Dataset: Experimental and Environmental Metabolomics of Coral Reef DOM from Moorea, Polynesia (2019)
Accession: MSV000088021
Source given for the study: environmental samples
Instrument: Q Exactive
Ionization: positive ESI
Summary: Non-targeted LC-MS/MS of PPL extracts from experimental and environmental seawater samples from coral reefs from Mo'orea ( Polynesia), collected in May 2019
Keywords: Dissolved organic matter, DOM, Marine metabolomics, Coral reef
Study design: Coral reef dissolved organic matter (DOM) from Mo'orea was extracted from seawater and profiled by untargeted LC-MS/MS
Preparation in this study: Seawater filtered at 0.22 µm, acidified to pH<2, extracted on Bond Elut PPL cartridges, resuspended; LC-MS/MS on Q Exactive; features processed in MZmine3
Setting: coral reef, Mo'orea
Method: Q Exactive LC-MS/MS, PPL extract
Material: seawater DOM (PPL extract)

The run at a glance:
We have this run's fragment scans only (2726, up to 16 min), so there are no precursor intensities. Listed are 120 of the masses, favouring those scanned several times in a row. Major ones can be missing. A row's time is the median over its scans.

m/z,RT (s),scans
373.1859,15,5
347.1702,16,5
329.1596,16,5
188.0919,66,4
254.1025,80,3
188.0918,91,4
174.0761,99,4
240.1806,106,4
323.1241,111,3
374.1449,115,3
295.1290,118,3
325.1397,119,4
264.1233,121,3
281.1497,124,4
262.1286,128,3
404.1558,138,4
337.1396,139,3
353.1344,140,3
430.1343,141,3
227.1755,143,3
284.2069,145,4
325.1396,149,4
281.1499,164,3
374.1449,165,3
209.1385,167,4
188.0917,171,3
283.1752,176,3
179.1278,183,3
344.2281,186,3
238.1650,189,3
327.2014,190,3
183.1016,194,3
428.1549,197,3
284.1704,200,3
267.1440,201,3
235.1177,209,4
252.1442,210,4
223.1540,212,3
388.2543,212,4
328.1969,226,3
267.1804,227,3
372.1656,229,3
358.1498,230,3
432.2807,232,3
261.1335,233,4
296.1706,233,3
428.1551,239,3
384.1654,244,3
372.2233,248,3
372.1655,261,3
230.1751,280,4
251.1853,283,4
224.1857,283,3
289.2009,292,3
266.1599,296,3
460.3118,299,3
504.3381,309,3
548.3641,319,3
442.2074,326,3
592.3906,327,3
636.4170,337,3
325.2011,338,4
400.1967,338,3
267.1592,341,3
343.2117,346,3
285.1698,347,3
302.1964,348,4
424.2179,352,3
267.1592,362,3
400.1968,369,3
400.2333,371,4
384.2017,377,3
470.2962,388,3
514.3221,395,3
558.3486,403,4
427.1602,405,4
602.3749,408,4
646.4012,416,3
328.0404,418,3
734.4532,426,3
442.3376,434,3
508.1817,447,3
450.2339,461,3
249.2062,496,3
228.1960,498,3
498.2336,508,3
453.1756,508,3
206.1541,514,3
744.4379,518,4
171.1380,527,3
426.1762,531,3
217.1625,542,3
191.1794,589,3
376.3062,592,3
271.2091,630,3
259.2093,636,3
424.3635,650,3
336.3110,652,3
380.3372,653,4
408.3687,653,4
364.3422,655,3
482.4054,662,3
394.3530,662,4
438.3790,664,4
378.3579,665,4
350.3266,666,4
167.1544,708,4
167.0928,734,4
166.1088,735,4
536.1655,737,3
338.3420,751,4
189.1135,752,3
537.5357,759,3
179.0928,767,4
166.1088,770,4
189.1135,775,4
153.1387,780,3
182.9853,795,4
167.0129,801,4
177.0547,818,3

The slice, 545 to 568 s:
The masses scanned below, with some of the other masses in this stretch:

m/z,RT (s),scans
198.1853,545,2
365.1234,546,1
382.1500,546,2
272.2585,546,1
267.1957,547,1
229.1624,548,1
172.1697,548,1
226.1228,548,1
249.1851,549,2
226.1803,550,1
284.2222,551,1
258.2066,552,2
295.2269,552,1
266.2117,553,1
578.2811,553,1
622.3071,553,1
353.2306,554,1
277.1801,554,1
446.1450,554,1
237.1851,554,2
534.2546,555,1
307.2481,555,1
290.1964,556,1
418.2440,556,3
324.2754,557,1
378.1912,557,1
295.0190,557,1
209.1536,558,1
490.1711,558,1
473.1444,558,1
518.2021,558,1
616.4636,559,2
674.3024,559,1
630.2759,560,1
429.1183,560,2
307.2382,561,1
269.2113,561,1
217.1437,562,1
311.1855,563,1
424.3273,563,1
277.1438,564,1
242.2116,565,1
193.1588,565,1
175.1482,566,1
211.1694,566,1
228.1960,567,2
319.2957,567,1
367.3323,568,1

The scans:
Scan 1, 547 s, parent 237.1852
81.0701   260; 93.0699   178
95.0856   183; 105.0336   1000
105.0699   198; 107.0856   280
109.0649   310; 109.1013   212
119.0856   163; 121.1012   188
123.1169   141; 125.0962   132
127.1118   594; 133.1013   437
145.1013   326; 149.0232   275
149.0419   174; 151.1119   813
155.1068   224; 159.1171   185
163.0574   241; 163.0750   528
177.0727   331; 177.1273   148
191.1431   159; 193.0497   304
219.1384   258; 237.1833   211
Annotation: The ion is C15H25O2+.
Possible structures for C15H24O2 [M+H]+ (probability): 23% Capsidiol, C=C(C)C1CC=C2C(O)CC(O)C(C)C2(C)C1; 6% C=CC(C)(O)CC=CC1(C)CCC(C(=C)C)O1; 5% C=C(C)C1CCC(C)(C=CCC(C)=CCO)O1; 3% 11-Hydroxydrim-7-en-6-one, CC1=CC(=O)C2C(C)(C)CCCC2(C)C1CO; 63% something else
Peak formulas, by exact mass: 237.1833 precursor; 191.1431 C13H19O+ loss of C2H6O; 177.1273 C12H17O+ loss of C3H8O; 159.1171 C12H15+; 155.1068 C9H15O2+ loss of C6H10; 151.1119 C10H15O+ loss of C5H10O; 133.1013 C10H13+ loss of C5H12O2; 127.1118 C8H15O+ loss of C7H10O; 125.0962 C8H13O+ loss of C7H12O; 123.1169 C9H15+ loss of C6H10O2; 121.1012 C9H13+ loss of C6H12O2; 119.0856 C9H11+ loss of C6H14O2; 109.1013 C8H13+ loss of C7H12O2; 109.0649 C7H9O+ loss of C8H16O; 107.0856 C8H11+ loss of C7H14O2; 105.0699 C8H9+ loss of C7H16O2; 105.0336 C7H5O+; 95.0856 C7H11+ loss of C8H14O2; 93.0699 C7H9+ loss of C8H16O2; 81.0701 C6H9+ loss of C9H16O2

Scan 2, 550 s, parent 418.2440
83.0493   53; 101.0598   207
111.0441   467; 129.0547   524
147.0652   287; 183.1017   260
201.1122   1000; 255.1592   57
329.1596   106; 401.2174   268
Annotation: C20H32O8, [M+NH4]+: (AA-BD)2 cylic or an isomer (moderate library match). C1(=O)CCCCC(=O)OCCCCOC(=O)CCCCC(=O)OCCCCO1.
Peak formulas, by exact mass: 401.2174 C20H33O8+ loss of NH3; 255.1592 C14H23O4+ loss of C6H13NO4; 201.1122 C10H17O4+; 183.1017 C10H15O3+; 147.0652 C6H11O4+; 129.0547 C6H9O3+; 111.0441 C6H7O2+; 101.0598 C5H9O2+; 83.0493 C5H7O+

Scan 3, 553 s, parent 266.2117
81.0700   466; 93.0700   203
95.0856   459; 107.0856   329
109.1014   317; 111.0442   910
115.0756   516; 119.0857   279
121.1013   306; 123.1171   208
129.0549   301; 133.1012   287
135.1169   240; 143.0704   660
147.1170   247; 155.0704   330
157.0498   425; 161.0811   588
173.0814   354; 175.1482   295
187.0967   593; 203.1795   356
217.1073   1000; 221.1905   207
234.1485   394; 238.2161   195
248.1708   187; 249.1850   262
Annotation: Tentative composition C16H28NO2+.
Peak formulas, by exact mass: 249.1850 C16H25O2+ loss of NH3; 238.2161 C15H28NO+ loss of CO; 221.1905 C15H25O+ loss of CH3NO; 203.1795 C15H23+ loss of CH5NO2; 175.1482 C13H19+ loss of C3H9NO2; 147.1170 C11H15+ loss of C5H13NO2; 135.1169 C10H15+ loss of C6H13NO2; 133.1012 C10H13+ loss of C6H15NO2; 123.1171 C9H15+ loss of C7H13NO2; 121.1013 C9H13+ loss of C7H15NO2; 119.0857 C9H11+ loss of C7H17NO2; 115.0756 C6H11O2+ loss of C10H17N; 111.0442 C6H7O2+ loss of C10H21N; 109.1014 C8H13+ loss of C8H15NO2; 107.0856 C8H11+ loss of C8H17NO2; 95.0856 C7H11+ loss of C9H17NO2; 93.0700 C7H9+ loss of C9H19NO2; 81.0700 C6H9+ loss of C10H19NO2

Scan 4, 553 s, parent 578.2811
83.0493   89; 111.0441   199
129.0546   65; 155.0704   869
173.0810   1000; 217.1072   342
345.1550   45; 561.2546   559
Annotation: Ion C26H44NO13+, likely [M+NH4]+ of C26H40O13; structure open. Class: Carboxylic acids and derivatives.
Peak formulas, by exact mass: 561.2546 C26H41O13+ loss of NH3; 345.1550 C16H25O8+; 217.1072 C10H17O5+; 173.0810 C8H13O4+; 155.0704 C8H11O3+; 129.0546 C6H9O3+; 111.0441 C6H7O2+; 83.0493 C5H7O+

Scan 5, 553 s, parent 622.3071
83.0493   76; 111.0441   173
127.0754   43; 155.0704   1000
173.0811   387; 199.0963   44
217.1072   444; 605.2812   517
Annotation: Ion C28H48NO14+, likely [M+NH4]+ of C28H44O14; structure open. Class: Carboxylic acids and derivatives.
Peak formulas, by exact mass: 605.2812 C28H45O14+ loss of NH3; 217.1072 C10H17O5+; 199.0963 C10H15O4+; 173.0811 C8H13O4+; 155.0704 C8H11O3+; 127.0754 C7H11O2+; 111.0441 C6H7O2+; 83.0493 C5H7O+

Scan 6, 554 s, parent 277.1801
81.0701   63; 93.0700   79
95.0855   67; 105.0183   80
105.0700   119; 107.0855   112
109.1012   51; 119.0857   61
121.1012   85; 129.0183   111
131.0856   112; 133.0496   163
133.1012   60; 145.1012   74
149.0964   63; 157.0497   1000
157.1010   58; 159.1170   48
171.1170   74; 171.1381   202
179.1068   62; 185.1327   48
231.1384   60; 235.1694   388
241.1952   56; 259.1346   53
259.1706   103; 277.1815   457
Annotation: Tentative composition C17H25O3+. May be an in-source fragment.

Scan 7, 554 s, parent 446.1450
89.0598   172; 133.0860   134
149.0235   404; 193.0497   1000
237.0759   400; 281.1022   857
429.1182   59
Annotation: The ion is C22H24NO9+. Class: Carboxylic acids and derivatives.
Peak formulas, by exact mass: 429.1182 C22H21O9+ loss of NH3; 281.1022 C14H17O6+ loss of C8H7NO3; 237.0759 C12H13O5+; 193.0497 C10H9O4+; 149.0235 C8H5O3+; 133.0860 C6H13O3+; 89.0598 C4H9O2+

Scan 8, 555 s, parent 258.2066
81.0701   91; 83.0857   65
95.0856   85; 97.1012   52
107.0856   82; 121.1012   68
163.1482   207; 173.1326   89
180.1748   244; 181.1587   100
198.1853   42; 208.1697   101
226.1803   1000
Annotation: The ion is C14H28NO3+. Class: Fatty Acyls.
Peak formulas, by exact mass: 226.1803 C13H24NO2+ loss of CH4O; 208.1697 C13H22NO+; 198.1853 C12H24NO+ loss of C2H4O2; 181.1587 C12H21O+ loss of C2H7NO2; 180.1748 C12H22N+ loss of C2H6O3; 173.1326 C13H17+; 163.1482 C12H19+; 121.1012 C9H13+; 107.0856 C8H11+; 97.1012 C7H13+ loss of C7H15NO3; 95.0856 C7H11+ loss of C7H17NO3; 83.0857 C6H11+ loss of C8H17NO3; 81.0701 C6H9+ loss of C8H19NO3

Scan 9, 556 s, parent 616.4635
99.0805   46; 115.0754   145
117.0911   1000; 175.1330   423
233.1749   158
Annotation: [M+NH4]+ of C30H62O11: PPG (10), CC(O)COC(C)COC(C)COC(C)COC(C)COC(C)COC(C)COC(C)COC(C)COC(C)CO, or an isomer much like it. Class: Organooxygen compounds.
Possible structures for C30H62O11 [M+NH4]+ (probability): 48% PPG (10), CC(O)COC(C)COC(C)COC(C)COC(C)COC(C)COC(C)COC(C)COC(C)COC(C)CO; 10% CC(O)COC(C)COC(C)COC(C)COC(C)COCC(C)OCC(C)OCC(C)OCC(C)OCC(C)O; 42% something else
Peak formulas, by exact mass: 233.1749 C12H25O4+; 175.1330 C9H19O3+; 117.0911 C6H13O2+; 115.0754 C6H11O2+; 99.0805 C6H11O+

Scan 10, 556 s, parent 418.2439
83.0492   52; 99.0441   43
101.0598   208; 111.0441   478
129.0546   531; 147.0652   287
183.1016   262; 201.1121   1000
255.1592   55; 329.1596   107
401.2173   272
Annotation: Formula C20H32O8, ion [M+NH4]+. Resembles (AA-BD)2 cylic (O=C1CCCCC(=O)OCCCCOC(=O)CCCCC(=O)OCCCCO1) but not peak for peak; possibly an isomer.
Peak formulas, by exact mass: 401.2173 C20H33O8+ loss of NH3; 255.1592 C14H23O4+ loss of C6H13NO4; 201.1121 C10H17O4+; 183.1016 C10H15O3+; 147.0652 C6H11O4+; 129.0546 C6H9O3+; 111.0441 C6H7O2+; 101.0598 C5H9O2+; 83.0492 C5H7O+

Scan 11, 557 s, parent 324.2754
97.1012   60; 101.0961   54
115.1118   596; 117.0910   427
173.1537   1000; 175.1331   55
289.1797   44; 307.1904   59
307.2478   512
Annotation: Neutral losses: NH3 to 307.2478. Small ions: 117.0910 C6H13O2+, 115.1118 C7H15O+, 101.0961 C6H13O+, 97.1012 C7H13+. No confident formula. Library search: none.

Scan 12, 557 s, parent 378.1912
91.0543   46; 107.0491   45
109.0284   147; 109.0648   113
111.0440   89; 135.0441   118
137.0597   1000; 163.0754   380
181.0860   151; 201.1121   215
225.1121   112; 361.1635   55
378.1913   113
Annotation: [M+NH4]+ of C20H24O6; best candidate, uncertain: Dibenzo-18-crown-6, c1ccc2c(c1)OCCOCCOc1ccccc1OCCOCCO2. Class: Organooxygen compounds.
Possible structures for C20H24O6 [M+NH4]+ (probability): 69% Dibenzo-18-crown-6, c1ccc2c(c1)OCCOCCOc1ccccc1OCCOCCO2; 7% c1ccc2c(c1)OCCOCCOCCOc1ccccc1OCCO2; 24% something else
Peak formulas, by exact mass: 378.1913 precursor; 225.1121 C12H17O4+ loss of C8H11NO2; 201.1121 C10H17O4+ loss of C10H11NO2; 181.0860 C10H13O3+ loss of C10H15NO3; 163.0754 C10H11O2+; 137.0597 C8H9O2+; 135.0441 C8H7O2+; 111.0440 C6H7O2+; 109.0648 C7H9O+; 109.0284 C6H5O2+; 107.0491 C7H7O+; 91.0543 C7H7+

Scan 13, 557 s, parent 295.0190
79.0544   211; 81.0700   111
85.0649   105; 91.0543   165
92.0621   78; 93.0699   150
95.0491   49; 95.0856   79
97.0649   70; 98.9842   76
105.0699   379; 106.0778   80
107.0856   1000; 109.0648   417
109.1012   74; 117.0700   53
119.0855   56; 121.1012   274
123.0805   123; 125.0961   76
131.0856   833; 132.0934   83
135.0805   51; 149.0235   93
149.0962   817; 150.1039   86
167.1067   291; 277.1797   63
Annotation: Small ions: 93.0699 C7H9+, 91.0543 C7H7+, 85.0649 C5H9O+, 81.0700 C6H9+, 79.0544 C6H7+. No confident formula. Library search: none.

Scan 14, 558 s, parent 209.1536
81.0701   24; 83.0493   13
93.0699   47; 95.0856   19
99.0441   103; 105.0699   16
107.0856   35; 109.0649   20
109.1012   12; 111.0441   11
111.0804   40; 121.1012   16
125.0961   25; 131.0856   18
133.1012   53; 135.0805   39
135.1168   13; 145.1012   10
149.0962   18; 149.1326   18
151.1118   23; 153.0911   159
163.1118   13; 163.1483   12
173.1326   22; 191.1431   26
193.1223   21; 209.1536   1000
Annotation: The ion is C13H21O2+.
Peak formulas, by exact mass: 209.1536 precursor; 193.1223 C12H17O2+ loss of CH4; 191.1431 C13H19O+ loss of H2O; 173.1326 C13H17+ loss of 2 H2O; 163.1483 C12H19+ loss of CH2O2; 163.1118 C11H15O+ loss of C2H6O; 153.0911 C9H13O2+ loss of C4H8; 151.1118 C10H15O+ loss of C3H6O; 149.1326 C11H17+ loss of C2H4O2; 149.0962 C10H13O+ loss of C3H8O; 145.1012 C11H13+; 135.1168 C10H15+ loss of C3H6O2; 135.0805 C9H11O+ loss of C4H10O; 133.1012 C10H13+ loss of C3H8O2; 131.0856 C10H11+; 125.0961 C8H13O+ loss of C5H8O; 121.1012 C9H13+ loss of C4H8O2; 111.0804 C7H11O+ loss of C6H10O; 111.0441 C6H7O2+ loss of C7H14; 109.1012 C8H13+ loss of C5H8O2; 109.0649 C7H9O+ loss of C6H12O; 107.0856 C8H11+ loss of C5H10O2; 105.0699 C8H9+ loss of C5H12O2; 99.0441 C5H7O2+ loss of C8H14; 95.0856 C7H11+ loss of C6H10O2; 93.0699 C7H9+ loss of C6H12O2; 83.0493 C5H7O+ loss of C8H14O; 81.0701 C6H9+ loss of C7H12O2

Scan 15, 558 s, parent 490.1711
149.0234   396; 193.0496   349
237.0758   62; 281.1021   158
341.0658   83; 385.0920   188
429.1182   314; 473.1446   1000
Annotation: Ion C24H28NO10+, likely [M+NH4]+ of C24H24O10; structure open. Class: Carboxylic acids and derivatives.
Possible structures for C24H24O10 [M+NH4]+ (probability): 22% O=C1OCCOCCOC(=O)c2ccc(cc2)C(=O)OCCOCCOC(=O)c2ccc1cc2; 13% O=C1OCCOCCOC(=O)c2cccc(c2)C(=O)OCCOCCOC(=O)c2cccc1c2; 5% O=C1OCCOCCOC(=O)c2ccccc2C(=O)OCCOCCOC(=O)c2ccccc21; 60% something else
Peak formulas, by exact mass: 473.1446 C24H25O10+ loss of NH3; 429.1182 C22H21O9+ loss of C2H7NO; 385.0920 C20H17O8+ loss of C4H11NO2; 341.0658 C18H13O7+ loss of C6H15NO3; 281.1021 C14H17O6+; 237.0758 C12H13O5+; 193.0496 C10H9O4+; 149.0234 C8H5O3+

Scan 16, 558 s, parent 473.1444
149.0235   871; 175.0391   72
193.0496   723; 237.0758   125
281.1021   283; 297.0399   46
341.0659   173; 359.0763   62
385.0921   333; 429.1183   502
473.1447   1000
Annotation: Appears at about the same time as scan 15, and together they fit one molecule, C24H24O10, as [M+NH4]+ there and [M+H]+ here. So this ion is probably C24H25O10+.
Peak formulas, by exact mass: 473.1447 precursor; 429.1183 C22H21O9+ loss of C2H4O; 385.0921 C20H17O8+ loss of C4H8O2; 359.0763 C18H15O8+ loss of C6H10O2; 341.0659 C18H13O7+ loss of C6H12O3; 297.0399 C16H9O6+ loss of C8H16O4; 281.1021 C14H17O6+ loss of C10H8O4; 237.0758 C12H13O5+; 193.0496 C10H9O4+; 175.0391 C10H7O3+; 149.0235 C8H5O3+

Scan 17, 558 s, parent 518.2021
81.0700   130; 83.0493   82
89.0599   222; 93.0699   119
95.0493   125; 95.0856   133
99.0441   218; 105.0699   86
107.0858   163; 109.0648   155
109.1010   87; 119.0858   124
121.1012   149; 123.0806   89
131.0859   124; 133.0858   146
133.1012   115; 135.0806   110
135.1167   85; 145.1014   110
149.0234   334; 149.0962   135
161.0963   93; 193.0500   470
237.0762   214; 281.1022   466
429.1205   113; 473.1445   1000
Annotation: Tentative composition C26H32NO10+.
Peak formulas, by exact mass: 473.1445 C24H25O10+ loss of C2H7N; 281.1022 C14H17O6+; 237.0762 C12H13O5+; 193.0500 C10H9O4+; 161.0963 C11H13O+; 149.0962 C10H13O+; 149.0234 C8H5O3+; 145.1014 C11H13+; 135.1167 C10H15+; 135.0806 C9H11O+; 133.1012 C10H13+; 133.0858 C6H13O3+; 131.0859 C10H11+; 123.0806 C8H11O+; 121.1012 C9H13+; 119.0858 C9H11+; 109.1010 C8H13+; 109.0648 C7H9O+; 107.0858 C8H11+; 105.0699 C8H9+; 99.0441 C5H7O2+; 95.0856 C7H11+; 95.0493 C6H7O+; 93.0699 C7H9+; 89.0599 C4H9O2+; 83.0493 C5H7O+; 81.0700 C6H9+

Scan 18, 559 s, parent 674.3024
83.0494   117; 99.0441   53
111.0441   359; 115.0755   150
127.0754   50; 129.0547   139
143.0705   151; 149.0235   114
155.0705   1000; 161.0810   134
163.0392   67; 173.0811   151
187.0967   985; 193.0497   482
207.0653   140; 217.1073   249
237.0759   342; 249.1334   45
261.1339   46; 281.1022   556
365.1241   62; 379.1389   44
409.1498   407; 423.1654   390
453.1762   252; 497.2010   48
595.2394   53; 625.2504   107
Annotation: Tentative composition C31H48NO15+.
Peak formulas, by exact mass: 625.2504 C30H41O14+; 595.2394 C29H39O13+; 497.2010 C24H33O11+ loss of C7H15NO4; 453.1762 C22H29O10+; 423.1654 C21H27O9+; 409.1498 C20H25O9+; 379.1389 C19H23O8+; 365.1241 C18H21O8+; 281.1022 C14H17O6+; 261.1339 C12H21O6+; 249.1334 C11H21O6+; 237.0759 C12H13O5+; 217.1073 C10H17O5+; 207.0653 C11H11O4+; 193.0497 C10H9O4+; 187.0967 C9H15O4+; 173.0811 C8H13O4+; 163.0392 C9H7O3+; 161.0810 C7H13O4+; 155.0705 C8H11O3+; 149.0235 C8H5O3+; 143.0705 C7H11O3+; 129.0547 C6H9O3+; 127.0754 C7H11O2+; 115.0755 C6H11O2+; 111.0441 C6H7O2+; 99.0441 C5H7O2+; 83.0494 C5H7O+

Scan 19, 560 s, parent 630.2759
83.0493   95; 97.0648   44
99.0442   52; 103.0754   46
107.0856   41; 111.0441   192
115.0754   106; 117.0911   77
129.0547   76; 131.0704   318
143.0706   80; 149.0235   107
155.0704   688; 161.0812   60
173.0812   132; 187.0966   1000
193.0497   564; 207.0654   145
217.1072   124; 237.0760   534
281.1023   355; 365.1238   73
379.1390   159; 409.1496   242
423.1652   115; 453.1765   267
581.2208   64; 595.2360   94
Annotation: Ion C29H44NO14+, likely [M+NH4]+ of C29H40O14; structure open.
Peak formulas, by exact mass: 453.1765 C22H29O10+ loss of C7H15NO4; 423.1652 C21H27O9+; 409.1496 C20H25O9+; 379.1390 C19H23O8+; 365.1238 C18H21O8+; 281.1023 C14H17O6+; 237.0760 C12H13O5+; 217.1072 C10H17O5+; 207.0654 C11H11O4+; 193.0497 C10H9O4+; 187.0966 C9H15O4+; 173.0812 C8H13O4+; 161.0812 C7H13O4+; 155.0704 C8H11O3+; 149.0235 C8H5O3+; 143.0706 C7H11O3+; 131.0704 C6H11O3+; 129.0547 C6H9O3+; 117.0911 C6H13O2+; 115.0754 C6H11O2+; 111.0441 C6H7O2+; 107.0856 C8H11+; 103.0754 C5H11O2+; 99.0442 C5H7O2+; 97.0648 C6H9O+; 83.0493 C5H7O+

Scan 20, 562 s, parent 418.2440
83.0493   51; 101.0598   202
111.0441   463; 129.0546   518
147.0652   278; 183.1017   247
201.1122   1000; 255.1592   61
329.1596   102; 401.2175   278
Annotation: [M+NH4]+ of C20H32O8. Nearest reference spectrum (AA-BD)2 cylic, O=C1CCCCC(=O)OCCCCOC(=O)CCCCC(=O)OCCCCO1; the fit is partial, so an isomer is as likely.
Peak formulas, by exact mass: 401.2175 C20H33O8+ loss of NH3; 255.1592 C14H23O4+ loss of C6H13NO4; 201.1122 C10H17O4+; 183.1017 C10H15O3+; 147.0652 C6H11O4+; 129.0546 C6H9O3+; 111.0441 C6H7O2+; 101.0598 C5H9O2+; 83.0493 C5H7O+

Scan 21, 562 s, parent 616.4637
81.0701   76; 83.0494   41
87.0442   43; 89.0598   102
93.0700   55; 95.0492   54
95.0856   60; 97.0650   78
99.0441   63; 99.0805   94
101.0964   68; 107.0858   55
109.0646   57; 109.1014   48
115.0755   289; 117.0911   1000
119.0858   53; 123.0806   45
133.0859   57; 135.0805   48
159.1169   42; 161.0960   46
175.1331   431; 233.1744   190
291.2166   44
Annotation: [M+NH4]+ of C30H62O11; best candidate, uncertain: PPG (10), CC(O)COC(C)COC(C)COC(C)COC(C)COC(C)COC(C)COC(C)COC(C)COC(C)CO.
Possible structures for C30H62O11 [M+NH4]+ (probability): 67% PPG (10), CC(O)COC(C)COC(C)COC(C)COC(C)COC(C)COC(C)COC(C)COC(C)COC(C)CO; 7% CC(O)COC(C)COC(C)COC(C)COC(C)COCC(C)OCC(C)OCC(C)OCC(C)OCC(C)O; 26% something else
Peak formulas, by exact mass: 291.2166 C15H31O5+; 233.1744 C12H25O4+; 175.1331 C9H19O3+; 161.0960 C11H13O+; 159.1169 C12H15+; 135.0805 C9H11O+; 133.0859 C6H13O3+; 123.0806 C8H11O+; 119.0858 C9H11+; 117.0911 C6H13O2+; 115.0755 C6H11O2+; 109.1014 C8H13+; 109.0646 C7H9O+; 107.0858 C8H11+; 101.0964 C6H13O+; 99.0805 C6H11O+; 99.0441 C5H7O2+; 97.0650 C6H9O+; 95.0856 C7H11+; 95.0492 C6H7O+; 93.0700 C7H9+; 89.0598 C4H9O2+; 87.0442 C4H7O2+; 83.0494 C5H7O+; 81.0701 C6H9+

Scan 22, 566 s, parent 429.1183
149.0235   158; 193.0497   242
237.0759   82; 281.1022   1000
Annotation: Tentative composition C22H21O9+.
Peak formulas, by exact mass: 281.1022 C14H17O6+ loss of C8H4O3; 237.0759 C12H13O5+ loss of C10H8O4; 193.0497 C10H9O4+; 149.0235 C8H5O3+

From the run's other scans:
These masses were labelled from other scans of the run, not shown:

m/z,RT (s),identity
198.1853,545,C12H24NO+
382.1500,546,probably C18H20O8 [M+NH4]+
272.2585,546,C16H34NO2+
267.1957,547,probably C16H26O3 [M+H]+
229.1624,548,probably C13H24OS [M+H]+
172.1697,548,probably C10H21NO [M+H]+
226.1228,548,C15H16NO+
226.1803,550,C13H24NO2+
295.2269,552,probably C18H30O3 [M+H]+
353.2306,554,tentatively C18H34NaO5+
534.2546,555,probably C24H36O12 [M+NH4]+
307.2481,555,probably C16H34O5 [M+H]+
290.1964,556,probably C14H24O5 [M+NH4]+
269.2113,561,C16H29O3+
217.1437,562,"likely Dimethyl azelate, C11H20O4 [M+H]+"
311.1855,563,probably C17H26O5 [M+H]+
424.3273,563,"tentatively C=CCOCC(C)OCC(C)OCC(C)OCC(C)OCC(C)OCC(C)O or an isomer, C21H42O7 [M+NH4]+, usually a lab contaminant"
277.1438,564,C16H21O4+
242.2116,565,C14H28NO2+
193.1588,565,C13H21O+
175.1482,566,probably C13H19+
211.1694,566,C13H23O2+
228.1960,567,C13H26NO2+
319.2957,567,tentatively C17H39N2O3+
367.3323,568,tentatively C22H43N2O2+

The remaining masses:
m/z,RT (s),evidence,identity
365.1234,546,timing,probably [M+H]+ of the molecule that gives 382.1500 (C18H20O8)
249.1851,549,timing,probably [M+H-H2O]+ of the molecule that gives 267.1957 (C16H26O3)
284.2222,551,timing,probably [M+NH4]+ of the molecule that gives 267.1957 (C16H26O3)
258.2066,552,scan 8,C14H28NO3+
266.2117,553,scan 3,tentatively C16H28NO2+
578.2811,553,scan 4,probably C26H40O13 [M+NH4]+
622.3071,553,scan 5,probably C28H44O14 [M+NH4]+
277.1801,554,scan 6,tentatively C17H25O3+
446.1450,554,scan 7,C22H24NO9+
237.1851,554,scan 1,C15H25O2+
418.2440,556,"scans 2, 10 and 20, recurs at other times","tentatively (AA-BD)2 cylic or an isomer, C20H32O8 [M+NH4]+, usually a lab contaminant (perhaps background, or a peak's tail)"
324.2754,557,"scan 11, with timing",probably [M+NH4]+ of the molecule that gives 307.2481 (C16H34O5)
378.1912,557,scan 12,"tentatively Dibenzo-18-crown-6, C20H24O6 [M+NH4]+, usually a lab contaminant"
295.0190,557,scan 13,not assigned
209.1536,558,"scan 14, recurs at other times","C13H21O2+ (perhaps background, or a peak's tail)"
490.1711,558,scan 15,probably C24H24O10 [M+NH4]+
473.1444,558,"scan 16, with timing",probably [M+H]+ of the molecule that gives 490.1711 (C24H24O10)
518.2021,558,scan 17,tentatively C26H32NO10+
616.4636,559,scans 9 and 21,"PPG (10) or an isomer, C30H62O11 [M+NH4]+, usually a lab contaminant"
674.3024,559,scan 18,tentatively C31H48NO15+
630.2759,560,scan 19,probably C29H40O14 [M+NH4]+
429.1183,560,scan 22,tentatively C22H21O9+
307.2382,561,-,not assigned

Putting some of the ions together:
- At 546 s, 2 masses probably come from one molecule, C18H20O8: 382.1500 [M+NH4]+ and 365.1234 [M+H]+.
- At 547 s, 3 masses probably come from one molecule, C16H26O3: 267.1957 [M+H]+, 284.2222 [M+NH4]+ and 249.1851 [M+H-H2O]+.
- At 555 s, 2 masses probably come from one molecule, C16H34O5: 307.2481 [M+H]+ and 324.2754 [M+NH4]+.
- At 558 s, 2 masses probably come from one molecule, C24H24O10: 490.1711 [M+NH4]+ and 473.1444 [M+H]+.